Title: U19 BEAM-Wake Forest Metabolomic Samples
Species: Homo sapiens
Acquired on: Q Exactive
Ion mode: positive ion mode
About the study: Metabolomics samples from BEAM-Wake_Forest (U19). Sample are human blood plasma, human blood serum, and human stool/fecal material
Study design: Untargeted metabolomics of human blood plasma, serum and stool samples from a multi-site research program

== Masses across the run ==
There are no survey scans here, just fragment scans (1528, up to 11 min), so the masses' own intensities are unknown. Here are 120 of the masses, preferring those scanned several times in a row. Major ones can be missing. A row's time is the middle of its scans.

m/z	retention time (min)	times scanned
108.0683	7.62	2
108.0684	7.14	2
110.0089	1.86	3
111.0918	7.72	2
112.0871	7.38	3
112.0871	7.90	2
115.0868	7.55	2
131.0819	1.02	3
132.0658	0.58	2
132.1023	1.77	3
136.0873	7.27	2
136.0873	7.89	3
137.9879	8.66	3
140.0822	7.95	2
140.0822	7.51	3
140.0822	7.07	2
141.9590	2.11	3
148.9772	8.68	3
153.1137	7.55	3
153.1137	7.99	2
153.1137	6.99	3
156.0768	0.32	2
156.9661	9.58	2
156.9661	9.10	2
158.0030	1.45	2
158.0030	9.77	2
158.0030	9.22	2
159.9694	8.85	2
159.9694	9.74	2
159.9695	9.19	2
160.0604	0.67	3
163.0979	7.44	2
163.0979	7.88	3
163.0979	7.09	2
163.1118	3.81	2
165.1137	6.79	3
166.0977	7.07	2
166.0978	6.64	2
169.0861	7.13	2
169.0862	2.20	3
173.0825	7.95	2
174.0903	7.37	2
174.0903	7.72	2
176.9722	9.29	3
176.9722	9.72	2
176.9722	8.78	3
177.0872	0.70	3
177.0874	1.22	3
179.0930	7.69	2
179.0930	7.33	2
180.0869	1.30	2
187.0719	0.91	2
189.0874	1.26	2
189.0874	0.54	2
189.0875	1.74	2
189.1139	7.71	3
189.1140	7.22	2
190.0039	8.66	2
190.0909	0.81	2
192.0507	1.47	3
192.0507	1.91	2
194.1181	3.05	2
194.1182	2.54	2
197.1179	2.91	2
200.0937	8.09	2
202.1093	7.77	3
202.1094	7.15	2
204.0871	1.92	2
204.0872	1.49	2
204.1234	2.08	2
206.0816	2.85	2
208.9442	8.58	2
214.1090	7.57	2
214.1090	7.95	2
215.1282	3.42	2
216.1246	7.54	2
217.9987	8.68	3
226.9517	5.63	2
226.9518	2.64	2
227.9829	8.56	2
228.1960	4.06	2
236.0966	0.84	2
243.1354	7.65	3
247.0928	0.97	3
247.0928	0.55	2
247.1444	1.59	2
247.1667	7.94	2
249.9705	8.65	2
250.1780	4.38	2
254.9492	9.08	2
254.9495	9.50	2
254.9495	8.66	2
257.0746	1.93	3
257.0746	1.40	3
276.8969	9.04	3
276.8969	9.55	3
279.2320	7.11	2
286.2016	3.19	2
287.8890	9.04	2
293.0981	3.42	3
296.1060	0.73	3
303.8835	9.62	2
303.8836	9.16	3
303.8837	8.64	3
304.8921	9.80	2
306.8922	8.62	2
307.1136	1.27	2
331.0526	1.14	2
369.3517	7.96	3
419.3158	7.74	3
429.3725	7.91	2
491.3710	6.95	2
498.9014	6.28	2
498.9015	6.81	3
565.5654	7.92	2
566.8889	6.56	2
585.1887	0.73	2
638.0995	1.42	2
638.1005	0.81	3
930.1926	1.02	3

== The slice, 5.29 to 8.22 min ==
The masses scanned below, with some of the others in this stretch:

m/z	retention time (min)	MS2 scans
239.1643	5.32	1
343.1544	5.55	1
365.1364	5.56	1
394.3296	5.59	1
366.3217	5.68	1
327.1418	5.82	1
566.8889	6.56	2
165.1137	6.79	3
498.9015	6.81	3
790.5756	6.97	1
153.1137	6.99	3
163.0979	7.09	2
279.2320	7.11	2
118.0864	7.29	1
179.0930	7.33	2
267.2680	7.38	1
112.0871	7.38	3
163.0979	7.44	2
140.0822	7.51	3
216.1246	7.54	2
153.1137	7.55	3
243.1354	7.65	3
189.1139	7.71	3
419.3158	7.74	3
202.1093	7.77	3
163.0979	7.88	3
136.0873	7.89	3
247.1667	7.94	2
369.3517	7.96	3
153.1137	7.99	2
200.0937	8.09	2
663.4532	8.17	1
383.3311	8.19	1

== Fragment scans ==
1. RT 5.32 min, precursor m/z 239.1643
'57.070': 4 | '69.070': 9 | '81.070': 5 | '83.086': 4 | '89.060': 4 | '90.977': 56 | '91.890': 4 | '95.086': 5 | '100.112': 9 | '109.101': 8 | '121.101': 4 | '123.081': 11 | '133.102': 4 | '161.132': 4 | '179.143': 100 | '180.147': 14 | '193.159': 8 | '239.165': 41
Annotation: Tentatively 3,4-Dimethyl-5-pentyl-2-furanpropanoic acid, CCCCCc1oc(CCC(=O)O)c(C)c1C or a related isomer (C14H22O3, [M+H]+). (p = 0.51).
Possible structures for C14H22O3 [M+H]+ (probability):
  19% 3,4-Dimethyl-5-pentyl-2-furanpropanoic acid, CCCCCc1oc(CCC(=O)O)c(C)c1C
  81% other
Peak assignments:
  57.070 C4H9+ (loss of C10H14O3)
  69.070 C5H9+ (loss of C9H14O3)
  81.070 C6H9+ (loss of C8H14O3)
  95.086 C7H11+ (loss of C7H12O3)
  109.101 C8H13+ (loss of C6H10O3)
  123.081 C8H11O+ (loss of C6H12O2)
  161.132 C12H17+ (loss of C2H6O3)
  179.143 C12H19O+ (loss of C2H4O2)
  193.159 C13H21O+ (loss of CH2O2)
  239.165 C14H23O3+ precursor

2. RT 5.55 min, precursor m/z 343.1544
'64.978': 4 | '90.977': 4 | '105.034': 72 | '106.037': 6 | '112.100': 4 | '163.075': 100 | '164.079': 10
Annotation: [M+H]+ of C20H22O5; probably Di(propylene glycol) dibenzoate, CC(COCC(C)OC(=O)c1ccccc1)OC(=O)c1ccccc1 or a near isomer. (p = 0.83). Likely class: Benzene and substituted derivatives. A better scan would help confirm this.
Possible structures for C20H22O5 [M+H]+ (probability):
  26% Di(propylene glycol) dibenzoate, CC(COCC(C)OC(=O)c1ccccc1)OC(=O)c1ccccc1
  17% 2-(2-benzoyloxypropoxy)propyl benzoate, CC(COC(=O)c1ccccc1)OCC(C)OC(=O)c1ccccc1
  6% 3-(3-benzoyloxypropoxy)propyl benzoate, O=C(OCCCOCCCOC(=O)c1ccccc1)c1ccccc1
  3% 2-(1-benzoyloxypropan-2-yloxy)propyl benzoate, CC(COC(=O)c1ccccc1)OC(C)COC(=O)c1ccccc1
  48% other
Peak assignments:
  105.034 C7H5O+
  163.075 C10H11O2+ (loss of C10H12O3)

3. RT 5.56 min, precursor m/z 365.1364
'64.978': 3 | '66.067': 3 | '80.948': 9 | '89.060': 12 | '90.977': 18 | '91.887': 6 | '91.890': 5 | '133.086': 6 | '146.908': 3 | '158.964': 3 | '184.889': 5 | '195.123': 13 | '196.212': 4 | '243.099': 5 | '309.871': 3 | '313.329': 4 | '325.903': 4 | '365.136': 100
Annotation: Appears at about the same time as scan 2, and together they fit one molecule, C20H22O5, as [M+H]+ there and [M+Na]+ here. So this ion is probably C20H22NaO5+.

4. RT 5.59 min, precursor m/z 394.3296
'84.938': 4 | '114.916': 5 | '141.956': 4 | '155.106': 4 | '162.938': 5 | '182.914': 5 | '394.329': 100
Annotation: The ion is C22H45NNaO3+. Another ion of the same compound would help confirm this.

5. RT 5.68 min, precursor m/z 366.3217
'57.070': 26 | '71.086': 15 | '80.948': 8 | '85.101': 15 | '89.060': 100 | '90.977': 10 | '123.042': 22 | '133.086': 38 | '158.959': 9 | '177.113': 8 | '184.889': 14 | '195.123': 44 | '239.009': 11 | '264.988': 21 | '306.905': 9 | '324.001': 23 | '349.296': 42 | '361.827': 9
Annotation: Tentatively 2-[2-[2-(2-undecoxyethoxy)ethoxy]ethoxy]ethanol, CCCCCCCCCCCOCCOCCOCCOCCO or a related isomer (C19H40O5, [M+NH4]+). (p = 0.60). Likely class: Organooxygen compounds.
Peak assignments:
  57.070 C4H9+
  71.086 C5H11+
  85.101 C6H13+
  195.123 C8H19O5+ (loss of C11H25N)
  349.296 C19H41O5+ (loss of NH3)

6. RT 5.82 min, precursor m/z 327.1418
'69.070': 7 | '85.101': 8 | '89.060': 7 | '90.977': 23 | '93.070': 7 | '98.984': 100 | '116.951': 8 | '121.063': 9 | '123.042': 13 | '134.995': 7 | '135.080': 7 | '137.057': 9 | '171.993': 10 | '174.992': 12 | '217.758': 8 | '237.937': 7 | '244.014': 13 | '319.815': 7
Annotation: Best ion formula, uncertain: C14H24NaO7+. This spectrum alone may not be enough to confirm it. (p = 0.72).
Peak assignments:
  69.070 C5H9+
  85.101 C6H13+
  89.060 C4H9O2+
  93.070 C7H9+
  121.063 C6H10NaO+
  123.042 C5H8NaO2+
  137.057 C6H10NaO2+ (loss of C8H14O5)

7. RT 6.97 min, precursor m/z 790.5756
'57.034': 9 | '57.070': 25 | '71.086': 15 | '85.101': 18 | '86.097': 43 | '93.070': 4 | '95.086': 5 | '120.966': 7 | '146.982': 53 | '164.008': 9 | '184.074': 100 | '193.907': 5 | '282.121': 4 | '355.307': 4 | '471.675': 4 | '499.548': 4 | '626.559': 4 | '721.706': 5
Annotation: Best ion formula, uncertain: C44H82NNaO7P+. (p = 0.56). Likely class: Glycerophospholipids.
Peak assignments:
  57.034 C3H5O+
  57.070 C4H9+
  71.086 C5H11+
  85.101 C6H13+
  86.097 C5H12N+
  93.070 C7H9+
  95.086 C7H11+
  146.982 C2H5NaO4P+
  164.008 C2H8NNaO4P+

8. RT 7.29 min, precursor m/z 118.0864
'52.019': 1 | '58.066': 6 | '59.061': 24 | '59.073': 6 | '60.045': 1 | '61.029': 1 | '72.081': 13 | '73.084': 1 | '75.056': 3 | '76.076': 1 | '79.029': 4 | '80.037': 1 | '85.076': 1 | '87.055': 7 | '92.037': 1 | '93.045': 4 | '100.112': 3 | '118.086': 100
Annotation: The ion is C5H12NO2+.

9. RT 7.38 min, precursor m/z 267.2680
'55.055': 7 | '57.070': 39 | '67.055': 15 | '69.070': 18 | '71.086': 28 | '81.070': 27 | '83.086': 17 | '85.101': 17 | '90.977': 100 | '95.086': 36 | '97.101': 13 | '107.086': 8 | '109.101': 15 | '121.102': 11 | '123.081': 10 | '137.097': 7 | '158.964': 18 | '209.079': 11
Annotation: Best ion formula, uncertain: C18H35O+. A better scan would help confirm this. (p = 0.84).
Possible structures for C18H34O [M+H]+ (probability):
  4% octadec-1-yn-3-ol, C#CC(O)CCCCCCCCCCCCCCC
  4% octadec-1-en-5-one, C=CCCC(=O)CCCCCCCCCCCCC
  3% octadec-17-en-6-one, C=CCCCCCCCCCCC(=O)CCCCC
  89% other
Peak assignments:
  55.055 C4H7+
  57.070 C4H9+
  67.055 C5H7+
  69.070 C5H9+ (loss of C13H26O)
  71.086 C5H11+ (loss of C13H24O)
  81.070 C6H9+ (loss of C12H26O)
  83.086 C6H11+ (loss of C12H24O)
  85.101 C6H13+ (loss of C12H22O)
  95.086 C7H11+ (loss of C11H24O)
  97.101 C7H13+ (loss of C11H22O)
  107.086 C8H11+
  109.101 C8H13+ (loss of C10H22O)
  121.102 C9H13+

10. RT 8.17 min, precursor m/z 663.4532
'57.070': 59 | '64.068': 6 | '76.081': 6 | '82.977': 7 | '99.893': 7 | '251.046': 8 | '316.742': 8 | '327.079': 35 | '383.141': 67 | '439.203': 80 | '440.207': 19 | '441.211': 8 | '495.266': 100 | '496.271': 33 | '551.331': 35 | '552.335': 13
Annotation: Likely Tris(2,4-di-tert-butylphenyl)phosphate, CC(C)(C)c1ccc(OP(=O)(Oc2ccc(C(C)(C)C)cc2C(C)(C)C)Oc2ccc(C(C)(C)C)cc2C(C)(C)C)c(C(C)(C)C)c1 (C42H63O4P, [M+H]+). (p = 0.82). Likely class: Organic phosphoric acids and derivatives.
Possible structures for C42H63O4P [M+H]+ (probability):
  82% Tris(2,4-di-tert-butylphenyl)phosphate, CC(C)(C)c1ccc(OP(=O)(Oc2ccc(C(C)(C)C)cc2C(C)(C)C)Oc2ccc(C(C)(C)C)cc2C(C)(C)C)c(C(C)(C)C)c1
  18% other
Peak assignments:
  57.070 C4H9+ (piece *C(C)(C)C)
  327.079 C18H16O4P+
  383.141 C22H24O4P+
  439.203 C26H32O4P+
  495.266 C30H40O4P+ (loss of C12H24)
  551.331 C34H48O4P+ (loss of C8H16)

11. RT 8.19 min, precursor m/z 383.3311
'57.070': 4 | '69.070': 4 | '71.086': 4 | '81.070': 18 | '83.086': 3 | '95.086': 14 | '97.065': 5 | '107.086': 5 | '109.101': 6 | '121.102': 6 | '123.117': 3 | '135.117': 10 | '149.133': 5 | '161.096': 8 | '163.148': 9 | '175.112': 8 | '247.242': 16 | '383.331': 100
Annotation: C27H43O+; most likely C27H42O as [M+H]+. No structure assigned. (p = 0.82). Likely class: Steroids and steroid derivatives.
Peak assignments:
  57.070 C4H9+
  69.070 C5H9+
  71.086 C5H11+
  81.070 C6H9+
  83.086 C6H11+
  95.086 C7H11+
  97.065 C6H9O+
  107.086 C8H11+
  109.101 C8H13+
  121.102 C9H13+
  123.117 C9H15+
  135.117 C10H15+
  149.133 C11H17+
  161.096 C11H13O+
  163.148 C12H19+
  175.112 C12H15O+
  247.242 C18H31+ (loss of C9H12O)
  383.331 C27H43O+ precursor

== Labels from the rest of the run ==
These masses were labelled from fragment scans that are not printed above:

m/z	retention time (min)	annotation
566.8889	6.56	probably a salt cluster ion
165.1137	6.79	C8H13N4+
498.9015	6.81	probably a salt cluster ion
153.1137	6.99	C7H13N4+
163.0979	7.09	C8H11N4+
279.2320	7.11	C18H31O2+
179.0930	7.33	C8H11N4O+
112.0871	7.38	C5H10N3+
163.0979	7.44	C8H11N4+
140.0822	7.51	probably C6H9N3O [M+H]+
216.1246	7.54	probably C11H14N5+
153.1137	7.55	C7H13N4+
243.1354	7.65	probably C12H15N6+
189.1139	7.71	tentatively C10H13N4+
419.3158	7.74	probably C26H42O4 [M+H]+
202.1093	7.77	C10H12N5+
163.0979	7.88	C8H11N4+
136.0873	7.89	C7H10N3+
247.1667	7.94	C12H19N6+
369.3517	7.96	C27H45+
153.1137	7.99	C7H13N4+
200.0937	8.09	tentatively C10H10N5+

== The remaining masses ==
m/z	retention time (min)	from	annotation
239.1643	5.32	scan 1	tentatively 3,4-Dimethyl-5-pentyl-2-furanpropanoic acid or an isomer, C14H22O3 [M+H]+
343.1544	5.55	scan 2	likely Di(propylene glycol) dibenzoate or an isomer, C20H22O5 [M+H]+, usually a lab contaminant
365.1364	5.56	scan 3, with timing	probably [M+Na]+ of the molecule that gives 343.1544 (likely Di(propylene glycol) dibenzoate or an isomer), usually a lab contaminant
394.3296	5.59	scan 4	probably C22H45NNaO3+
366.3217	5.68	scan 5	tentatively 2-[2-[2-(2-undecoxyethoxy)ethoxy]ethoxy]ethanol or an isomer, C19H40O5 [M+NH4]+, usually a lab contaminant
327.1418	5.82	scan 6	tentatively C14H24NaO7+
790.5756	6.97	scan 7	tentatively C44H82NNaO7P+
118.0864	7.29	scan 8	probably C5H12NO2+
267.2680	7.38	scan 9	tentatively C18H35O+
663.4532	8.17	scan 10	likely Tris(2,4-di-tert-butylphenyl)phosphate, C42H63O4P [M+H]+, usually a lab contaminant
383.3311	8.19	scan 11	probably C27H42O [M+H]+

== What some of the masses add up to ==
- At 5.55 min, 2 masses probably come from one molecule, likely Di(propylene glycol) dibenzoate or an isomer (C20H22O5), usually a lab contaminant: 343.1544 [M+H]+ and 365.1364 [M+Na]+.